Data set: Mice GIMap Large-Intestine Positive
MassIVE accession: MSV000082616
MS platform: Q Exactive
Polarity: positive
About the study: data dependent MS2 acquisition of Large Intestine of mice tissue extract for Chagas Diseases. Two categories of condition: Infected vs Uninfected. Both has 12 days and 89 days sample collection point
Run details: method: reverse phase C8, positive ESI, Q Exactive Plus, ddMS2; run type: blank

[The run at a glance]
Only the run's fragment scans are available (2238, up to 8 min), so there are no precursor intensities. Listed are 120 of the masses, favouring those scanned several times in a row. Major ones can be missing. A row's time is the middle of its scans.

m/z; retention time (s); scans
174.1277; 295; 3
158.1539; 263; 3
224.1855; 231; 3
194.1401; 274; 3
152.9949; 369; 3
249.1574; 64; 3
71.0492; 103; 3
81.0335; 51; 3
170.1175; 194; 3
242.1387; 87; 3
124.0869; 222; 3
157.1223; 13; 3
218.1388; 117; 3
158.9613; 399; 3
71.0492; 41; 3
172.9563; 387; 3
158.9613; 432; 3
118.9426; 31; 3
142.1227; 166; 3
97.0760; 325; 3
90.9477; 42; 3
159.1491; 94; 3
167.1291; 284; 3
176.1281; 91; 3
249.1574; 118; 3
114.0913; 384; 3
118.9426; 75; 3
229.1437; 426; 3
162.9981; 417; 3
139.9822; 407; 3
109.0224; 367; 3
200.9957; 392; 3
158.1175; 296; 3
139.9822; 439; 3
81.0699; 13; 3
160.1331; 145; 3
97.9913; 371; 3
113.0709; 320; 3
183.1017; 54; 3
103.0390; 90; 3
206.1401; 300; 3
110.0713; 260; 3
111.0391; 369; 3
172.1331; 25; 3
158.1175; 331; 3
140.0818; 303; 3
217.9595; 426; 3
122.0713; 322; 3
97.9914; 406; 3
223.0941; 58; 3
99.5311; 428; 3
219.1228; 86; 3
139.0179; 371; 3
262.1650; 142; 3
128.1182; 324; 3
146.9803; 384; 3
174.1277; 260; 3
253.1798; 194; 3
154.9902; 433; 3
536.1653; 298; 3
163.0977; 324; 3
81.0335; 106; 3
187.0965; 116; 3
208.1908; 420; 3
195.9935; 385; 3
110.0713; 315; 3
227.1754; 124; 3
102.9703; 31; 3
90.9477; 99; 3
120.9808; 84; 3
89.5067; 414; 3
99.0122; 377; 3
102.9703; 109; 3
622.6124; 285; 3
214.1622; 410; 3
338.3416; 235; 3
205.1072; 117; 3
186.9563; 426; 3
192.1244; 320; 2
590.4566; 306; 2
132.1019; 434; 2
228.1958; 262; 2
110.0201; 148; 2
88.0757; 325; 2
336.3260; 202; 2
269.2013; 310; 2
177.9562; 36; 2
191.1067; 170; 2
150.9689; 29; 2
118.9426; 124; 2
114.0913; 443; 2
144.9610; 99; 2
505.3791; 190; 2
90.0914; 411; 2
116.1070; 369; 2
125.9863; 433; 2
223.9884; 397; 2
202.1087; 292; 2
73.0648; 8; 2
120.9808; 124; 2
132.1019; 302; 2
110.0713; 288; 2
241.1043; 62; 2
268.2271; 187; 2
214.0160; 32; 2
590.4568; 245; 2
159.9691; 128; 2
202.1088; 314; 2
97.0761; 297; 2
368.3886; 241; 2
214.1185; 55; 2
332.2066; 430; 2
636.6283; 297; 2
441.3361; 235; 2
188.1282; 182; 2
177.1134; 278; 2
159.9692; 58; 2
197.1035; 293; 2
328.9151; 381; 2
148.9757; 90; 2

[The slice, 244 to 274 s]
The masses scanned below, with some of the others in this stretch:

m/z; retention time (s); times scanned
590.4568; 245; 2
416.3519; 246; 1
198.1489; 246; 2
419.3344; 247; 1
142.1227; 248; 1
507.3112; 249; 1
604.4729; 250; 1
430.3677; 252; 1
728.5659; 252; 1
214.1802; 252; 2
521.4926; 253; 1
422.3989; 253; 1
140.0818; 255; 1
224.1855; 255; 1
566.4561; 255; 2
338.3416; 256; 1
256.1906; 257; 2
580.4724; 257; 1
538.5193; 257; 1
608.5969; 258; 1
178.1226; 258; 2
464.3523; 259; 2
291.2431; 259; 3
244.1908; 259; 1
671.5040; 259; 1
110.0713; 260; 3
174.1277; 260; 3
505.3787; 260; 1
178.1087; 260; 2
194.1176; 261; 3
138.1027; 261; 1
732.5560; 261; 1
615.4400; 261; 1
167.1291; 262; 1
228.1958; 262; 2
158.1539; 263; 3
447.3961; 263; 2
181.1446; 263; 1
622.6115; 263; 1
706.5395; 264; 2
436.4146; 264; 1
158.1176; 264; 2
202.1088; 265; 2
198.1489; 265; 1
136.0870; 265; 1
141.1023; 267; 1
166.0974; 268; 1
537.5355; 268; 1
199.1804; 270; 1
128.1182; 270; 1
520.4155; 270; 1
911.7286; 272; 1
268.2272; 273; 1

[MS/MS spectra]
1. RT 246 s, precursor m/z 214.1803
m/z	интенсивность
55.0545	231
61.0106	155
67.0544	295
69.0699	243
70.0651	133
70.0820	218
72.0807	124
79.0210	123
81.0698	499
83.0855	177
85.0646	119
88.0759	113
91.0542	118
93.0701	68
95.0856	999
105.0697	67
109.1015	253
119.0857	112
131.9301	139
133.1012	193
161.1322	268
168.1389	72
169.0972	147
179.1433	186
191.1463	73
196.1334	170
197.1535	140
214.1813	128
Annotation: Assigned ions: 95.0856 C7H11+, 81.0698 C6H9+, 67.0544 C5H7+. Ion formula C12H24NO2+; adduct and structure open.

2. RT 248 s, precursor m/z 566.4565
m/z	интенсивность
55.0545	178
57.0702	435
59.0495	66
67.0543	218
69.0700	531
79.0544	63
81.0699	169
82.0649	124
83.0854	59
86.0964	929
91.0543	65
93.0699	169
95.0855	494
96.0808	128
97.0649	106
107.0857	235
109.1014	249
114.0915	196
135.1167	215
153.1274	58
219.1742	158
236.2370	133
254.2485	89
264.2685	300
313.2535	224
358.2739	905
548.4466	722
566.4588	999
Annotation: Fragment formulas: 548.4466 C37H58NO2+, 358.2739 C23H36NO2+, 95.0855 C7H11+, 86.0964 C5H12N+, 69.0700 C5H9+, 57.0702 C4H9+. Precursor ion composition C37H60NO3+; no structure assigned.

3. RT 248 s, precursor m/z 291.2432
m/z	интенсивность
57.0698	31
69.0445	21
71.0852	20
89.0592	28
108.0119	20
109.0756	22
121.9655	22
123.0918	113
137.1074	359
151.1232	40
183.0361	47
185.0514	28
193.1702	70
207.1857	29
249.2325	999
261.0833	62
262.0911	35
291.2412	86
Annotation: Assigned product ions: 249.2325 C16H29N2+, 137.1074 C8H13N2+, 123.0918 C7H11N2+. Ion formula probably C18H31N2O+.

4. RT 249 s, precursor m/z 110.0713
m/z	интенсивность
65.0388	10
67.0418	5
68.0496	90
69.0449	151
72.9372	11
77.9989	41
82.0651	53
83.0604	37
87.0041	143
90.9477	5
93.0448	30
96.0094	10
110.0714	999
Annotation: Assigned ions: 69.0449 C3H5N2+, 68.0496 C4H6N+. Ion formula C5H8N3+; adduct and structure open.

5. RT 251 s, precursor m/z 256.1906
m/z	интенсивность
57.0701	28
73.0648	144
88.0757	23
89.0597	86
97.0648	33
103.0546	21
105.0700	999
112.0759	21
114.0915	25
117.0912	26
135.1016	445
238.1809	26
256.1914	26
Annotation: Assigned product ions: 135.1016 C6H15O3+, 105.0700 C8H9+, 73.0648 C4H9O+. Ion formula C14H26NO3+; adduct and structure open. Class: Benzene and substituted derivatives.

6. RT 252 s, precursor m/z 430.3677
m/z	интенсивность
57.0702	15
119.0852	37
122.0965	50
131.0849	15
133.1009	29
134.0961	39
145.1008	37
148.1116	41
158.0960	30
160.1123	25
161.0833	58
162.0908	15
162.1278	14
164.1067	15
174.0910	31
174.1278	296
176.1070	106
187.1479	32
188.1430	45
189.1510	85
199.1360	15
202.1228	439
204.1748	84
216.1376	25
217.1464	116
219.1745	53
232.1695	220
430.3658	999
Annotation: Peaks explained: 232.1695 C15H22NO+, 202.1228 C13H16NO+, 176.1070 C11H14NO+, 174.1278 C12H16N+. Ion formula probably C28H48NO2+.

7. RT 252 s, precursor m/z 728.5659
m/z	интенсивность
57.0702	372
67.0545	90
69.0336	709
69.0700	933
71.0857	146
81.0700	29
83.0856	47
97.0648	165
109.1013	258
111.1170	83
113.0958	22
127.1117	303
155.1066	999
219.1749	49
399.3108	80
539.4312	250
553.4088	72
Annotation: Candidate ion formulas, none certain: C41H78NO9+ 0.52. If right, neutral C41H77NO9, [M+H]+. Under C41H78NO9+: fragment formulas: 155.1066 C9H15O2+, 69.0700 C5H9+.

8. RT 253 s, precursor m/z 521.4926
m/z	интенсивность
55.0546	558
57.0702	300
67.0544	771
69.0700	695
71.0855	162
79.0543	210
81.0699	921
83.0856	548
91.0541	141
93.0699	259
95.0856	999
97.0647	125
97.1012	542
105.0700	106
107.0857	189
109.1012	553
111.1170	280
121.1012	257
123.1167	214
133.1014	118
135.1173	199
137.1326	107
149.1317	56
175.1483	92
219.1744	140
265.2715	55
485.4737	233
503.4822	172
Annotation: Peaks explained: 95.0856 C7H11+, 81.0699 C6H9+, 69.0700 C5H9+, 67.0544 C5H7+. Ion formula probably C34H65O3+.

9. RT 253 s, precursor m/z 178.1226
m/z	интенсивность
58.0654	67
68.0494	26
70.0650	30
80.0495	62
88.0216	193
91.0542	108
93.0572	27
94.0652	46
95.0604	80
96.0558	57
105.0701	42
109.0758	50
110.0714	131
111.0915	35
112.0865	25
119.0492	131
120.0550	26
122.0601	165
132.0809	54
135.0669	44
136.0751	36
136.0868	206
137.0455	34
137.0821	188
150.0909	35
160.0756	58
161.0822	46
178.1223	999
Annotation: Fragments: 122.0601 C7H8NO+, 119.0492 C8H7O+, 91.0542 C7H7+, 58.0654 C3H8N+. Ion formula probably C11H16NO+.

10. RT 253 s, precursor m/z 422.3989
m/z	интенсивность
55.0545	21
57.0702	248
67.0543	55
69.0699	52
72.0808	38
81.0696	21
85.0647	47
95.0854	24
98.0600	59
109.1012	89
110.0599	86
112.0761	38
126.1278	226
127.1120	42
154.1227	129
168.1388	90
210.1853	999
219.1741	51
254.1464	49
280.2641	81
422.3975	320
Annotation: Candidate ion formulas, none certain: C27H52NO2+ 0.89. Under C27H52NO2+: fragment formulas: 210.1853 C13H24NO+, 57.0702 C4H9+.

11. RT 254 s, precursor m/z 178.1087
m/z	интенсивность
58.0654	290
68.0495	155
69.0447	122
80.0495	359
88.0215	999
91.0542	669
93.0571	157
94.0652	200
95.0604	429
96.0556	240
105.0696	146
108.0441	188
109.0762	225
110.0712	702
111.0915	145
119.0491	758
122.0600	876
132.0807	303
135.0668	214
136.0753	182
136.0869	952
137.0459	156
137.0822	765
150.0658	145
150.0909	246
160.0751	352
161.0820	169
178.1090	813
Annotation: Fragment formulas: 137.0822 C6H9N4+, 136.0869 C7H10N3+, 110.0712 C5H8N3+, 95.0604 C5H7N2+, 80.0495 C5H6N+, 58.0654 C3H8N+. Ion formula probably C8H12N5+.

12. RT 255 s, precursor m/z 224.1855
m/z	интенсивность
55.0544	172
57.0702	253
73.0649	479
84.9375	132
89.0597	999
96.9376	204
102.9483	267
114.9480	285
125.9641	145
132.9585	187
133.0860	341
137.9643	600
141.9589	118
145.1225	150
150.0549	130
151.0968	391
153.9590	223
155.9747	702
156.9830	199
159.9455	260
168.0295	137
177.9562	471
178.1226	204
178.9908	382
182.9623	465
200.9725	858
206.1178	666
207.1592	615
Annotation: Ion formula probably C10H26NO4+. This spectrum alone may not be enough to confirm it. Some main peaks are unassigned, so the spectrum may be mixed.

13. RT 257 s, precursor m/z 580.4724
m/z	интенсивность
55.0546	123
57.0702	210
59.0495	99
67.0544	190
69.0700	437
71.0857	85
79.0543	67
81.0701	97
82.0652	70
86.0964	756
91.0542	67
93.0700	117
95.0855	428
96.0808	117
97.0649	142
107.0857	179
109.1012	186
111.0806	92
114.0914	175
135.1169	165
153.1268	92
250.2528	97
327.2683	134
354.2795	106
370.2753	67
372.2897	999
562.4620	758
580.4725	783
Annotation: Assigned product ions: 562.4620 C38H60NO2+, 372.2897 C24H38NO2+, 86.0964 C5H12N+, 69.0700 C5H9+. Ion formula probably C38H62NO3+.

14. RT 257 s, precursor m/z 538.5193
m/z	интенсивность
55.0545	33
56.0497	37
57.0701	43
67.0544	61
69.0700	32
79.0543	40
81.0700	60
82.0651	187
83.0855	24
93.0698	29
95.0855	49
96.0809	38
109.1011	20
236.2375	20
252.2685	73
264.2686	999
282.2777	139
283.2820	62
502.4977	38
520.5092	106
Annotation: Fragments: 520.5092 C34H66NO2+, 264.2686 C18H34N+, 252.2685 C17H34N+, 82.0651 C5H8N+, 81.0700 C6H9+, 67.0544 C5H7+. Fragments are those of a ceramide. Mass fits Cer 18:1;O2/16:0, C34H67NO3, as [M+H]+.

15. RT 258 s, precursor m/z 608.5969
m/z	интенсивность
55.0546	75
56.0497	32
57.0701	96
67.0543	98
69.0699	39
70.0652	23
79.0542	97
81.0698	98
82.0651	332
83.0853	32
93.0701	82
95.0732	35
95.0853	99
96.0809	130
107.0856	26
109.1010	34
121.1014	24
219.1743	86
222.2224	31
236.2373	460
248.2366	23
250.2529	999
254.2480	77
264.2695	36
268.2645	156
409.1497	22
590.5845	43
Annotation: Assigned ions: 268.2645 C17H34NO+, 250.2529 C17H32N+, 236.2373 C16H30N+, 96.0809 C6H10N+, 95.0853 C7H11+, 82.0651 C5H8N+. Ion C39H78NO3+, likely [M+H]+ of C39H77NO3; structure open. Class: Sphingolipids.

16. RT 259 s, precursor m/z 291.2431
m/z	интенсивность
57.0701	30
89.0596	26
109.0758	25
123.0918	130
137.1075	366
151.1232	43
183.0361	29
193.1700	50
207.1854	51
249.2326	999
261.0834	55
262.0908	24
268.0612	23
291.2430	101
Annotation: Peaks explained: 249.2326 C16H29N2+, 137.1075 C8H13N2+. Ion formula probably C18H31N2O+.

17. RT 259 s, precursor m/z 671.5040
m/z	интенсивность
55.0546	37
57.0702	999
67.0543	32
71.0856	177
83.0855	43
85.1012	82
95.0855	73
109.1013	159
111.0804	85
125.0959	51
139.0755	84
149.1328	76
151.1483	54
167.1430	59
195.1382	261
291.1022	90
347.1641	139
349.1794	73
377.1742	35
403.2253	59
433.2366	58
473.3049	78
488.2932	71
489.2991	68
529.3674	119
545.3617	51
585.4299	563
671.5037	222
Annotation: Candidate ion formulas, none certain: C45H67O4+ 0.50. If right, neutral C45H66O4, [M+H]+. Under C45H67O4+: peaks explained: 585.4299 C40H57O3+, 347.1641 C23H23O3+, 195.1382 C12H19O2+, 109.1013 C8H13+, 71.0856 C5H11+, 57.0702 C4H9+.

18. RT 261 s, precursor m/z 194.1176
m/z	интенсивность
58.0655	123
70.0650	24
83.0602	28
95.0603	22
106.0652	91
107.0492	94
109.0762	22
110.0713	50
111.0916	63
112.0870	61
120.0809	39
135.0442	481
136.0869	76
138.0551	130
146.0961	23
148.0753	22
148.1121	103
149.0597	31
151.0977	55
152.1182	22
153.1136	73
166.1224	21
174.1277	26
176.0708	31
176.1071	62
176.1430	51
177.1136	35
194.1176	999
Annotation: Assigned product ions: 148.1121 C10H14N+, 138.0551 C7H8NO2+, 135.0442 C8H7O2+, 58.0655 C3H8N+. Ion C11H16NO2+, likely [M+H]+ of C11H15NO2; structure open.

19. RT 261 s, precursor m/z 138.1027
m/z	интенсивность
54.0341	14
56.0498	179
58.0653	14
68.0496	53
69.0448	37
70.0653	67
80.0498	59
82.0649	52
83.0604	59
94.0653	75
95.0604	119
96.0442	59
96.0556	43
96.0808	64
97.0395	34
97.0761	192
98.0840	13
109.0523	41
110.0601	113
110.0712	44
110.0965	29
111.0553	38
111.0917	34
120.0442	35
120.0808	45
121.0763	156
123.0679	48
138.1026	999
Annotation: Assigned product ions: 121.0763 C7H9N2+, 97.0761 C5H9N2+, 95.0604 C5H7N2+, 94.0653 C6H8N+, 70.0653 C4H8N+, 56.0498 C3H6N+. Ion formula C7H12N3+; adduct and structure open.

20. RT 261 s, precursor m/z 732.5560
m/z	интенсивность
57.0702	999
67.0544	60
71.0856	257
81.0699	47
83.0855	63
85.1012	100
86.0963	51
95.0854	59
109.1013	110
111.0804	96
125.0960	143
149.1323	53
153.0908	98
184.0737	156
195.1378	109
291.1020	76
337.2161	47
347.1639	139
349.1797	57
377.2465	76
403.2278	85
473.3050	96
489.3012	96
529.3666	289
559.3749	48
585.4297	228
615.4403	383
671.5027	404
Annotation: Candidate ion formulas, none certain: C47H74NO5+ 0.67. Under C47H74NO5+: peaks explained: 671.5027 C45H67O4+, 615.4403 C41H59O4+, 585.4297 C40H57O3+, 529.3666 C36H49O3+, 71.0856 C5H11+, 57.0702 C4H9+.

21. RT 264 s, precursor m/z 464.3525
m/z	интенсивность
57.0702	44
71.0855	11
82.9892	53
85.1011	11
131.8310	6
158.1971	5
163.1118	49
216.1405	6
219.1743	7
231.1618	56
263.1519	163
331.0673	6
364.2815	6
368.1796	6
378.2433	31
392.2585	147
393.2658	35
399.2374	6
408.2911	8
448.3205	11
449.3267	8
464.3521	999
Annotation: Low-mass fragments fit 163.1118 C11H15O+, 85.1011 C6H13+, 71.0855 C5H11+, 57.0702 C4H9+.

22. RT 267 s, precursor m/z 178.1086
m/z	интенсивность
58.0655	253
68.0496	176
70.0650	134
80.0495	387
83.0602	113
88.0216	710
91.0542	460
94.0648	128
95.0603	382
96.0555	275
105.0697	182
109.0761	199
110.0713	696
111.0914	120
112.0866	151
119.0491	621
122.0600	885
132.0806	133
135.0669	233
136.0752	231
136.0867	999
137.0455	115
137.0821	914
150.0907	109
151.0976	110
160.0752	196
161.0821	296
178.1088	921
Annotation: Peaks explained: 137.0821 C6H9N4+, 136.0867 C7H10N3+, 110.0713 C5H8N3+, 80.0495 C5H6N+. Ion formula C8H12N5+; adduct and structure open.

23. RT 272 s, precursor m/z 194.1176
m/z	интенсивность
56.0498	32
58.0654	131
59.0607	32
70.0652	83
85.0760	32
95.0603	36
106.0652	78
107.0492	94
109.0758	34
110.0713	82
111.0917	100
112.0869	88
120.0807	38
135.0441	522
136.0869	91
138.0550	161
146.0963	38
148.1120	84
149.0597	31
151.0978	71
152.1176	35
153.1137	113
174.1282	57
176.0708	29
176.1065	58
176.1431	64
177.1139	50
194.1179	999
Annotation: Assigned ions: 138.0550 C7H8NO2+, 135.0441 C8H7O2+. Ion C11H16NO2+, likely [M+H]+ of C11H15NO2; structure open.

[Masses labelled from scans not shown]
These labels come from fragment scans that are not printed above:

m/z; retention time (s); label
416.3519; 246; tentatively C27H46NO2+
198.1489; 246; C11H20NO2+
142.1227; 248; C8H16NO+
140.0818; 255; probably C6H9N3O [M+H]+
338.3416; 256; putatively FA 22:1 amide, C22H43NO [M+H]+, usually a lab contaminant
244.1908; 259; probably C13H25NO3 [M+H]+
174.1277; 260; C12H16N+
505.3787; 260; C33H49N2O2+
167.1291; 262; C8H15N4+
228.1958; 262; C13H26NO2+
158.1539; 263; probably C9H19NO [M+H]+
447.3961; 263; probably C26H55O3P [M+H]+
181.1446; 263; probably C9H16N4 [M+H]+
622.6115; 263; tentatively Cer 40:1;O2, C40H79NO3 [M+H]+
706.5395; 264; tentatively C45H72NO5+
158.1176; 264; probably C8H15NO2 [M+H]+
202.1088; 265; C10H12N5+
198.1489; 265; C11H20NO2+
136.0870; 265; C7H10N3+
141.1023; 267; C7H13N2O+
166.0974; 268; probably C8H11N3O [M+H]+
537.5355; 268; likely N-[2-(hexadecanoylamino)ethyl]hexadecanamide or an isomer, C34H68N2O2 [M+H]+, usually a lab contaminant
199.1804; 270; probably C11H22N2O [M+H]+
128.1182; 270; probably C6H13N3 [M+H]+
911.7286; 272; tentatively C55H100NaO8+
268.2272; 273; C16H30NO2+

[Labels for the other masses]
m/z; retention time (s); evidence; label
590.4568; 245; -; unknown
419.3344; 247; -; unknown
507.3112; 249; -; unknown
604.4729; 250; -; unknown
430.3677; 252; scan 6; tentatively C28H48NO2+
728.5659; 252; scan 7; unknown
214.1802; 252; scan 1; C12H24NO2+
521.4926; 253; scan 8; tentatively C34H65O3+
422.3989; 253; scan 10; unknown
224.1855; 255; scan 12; tentatively C10H26NO4+ (the spectrum may be mixed)
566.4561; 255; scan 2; C37H60NO3+
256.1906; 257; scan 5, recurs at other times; C14H26NO3+ (perhaps background, or a peak's tail)
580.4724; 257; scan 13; tentatively C38H62NO3+
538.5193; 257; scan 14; Cer 18:1;O2/16:0, C34H67NO3 [M+H]+
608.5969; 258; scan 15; probably C39H77NO3 [M+H]+
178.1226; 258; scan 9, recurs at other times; tentatively C11H16NO+ (perhaps background, or a peak's tail)
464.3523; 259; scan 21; unknown
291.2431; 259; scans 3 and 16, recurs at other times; tentatively C18H31N2O+ (perhaps background, or a peak's tail)
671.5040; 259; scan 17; unknown
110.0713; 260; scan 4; C5H8N3+
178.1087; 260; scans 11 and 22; tentatively C8H12N5+
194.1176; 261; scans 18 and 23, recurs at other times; probably C11H15NO2 [M+H]+ (perhaps background, or a peak's tail)
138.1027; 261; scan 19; C7H12N3+
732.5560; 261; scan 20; unknown
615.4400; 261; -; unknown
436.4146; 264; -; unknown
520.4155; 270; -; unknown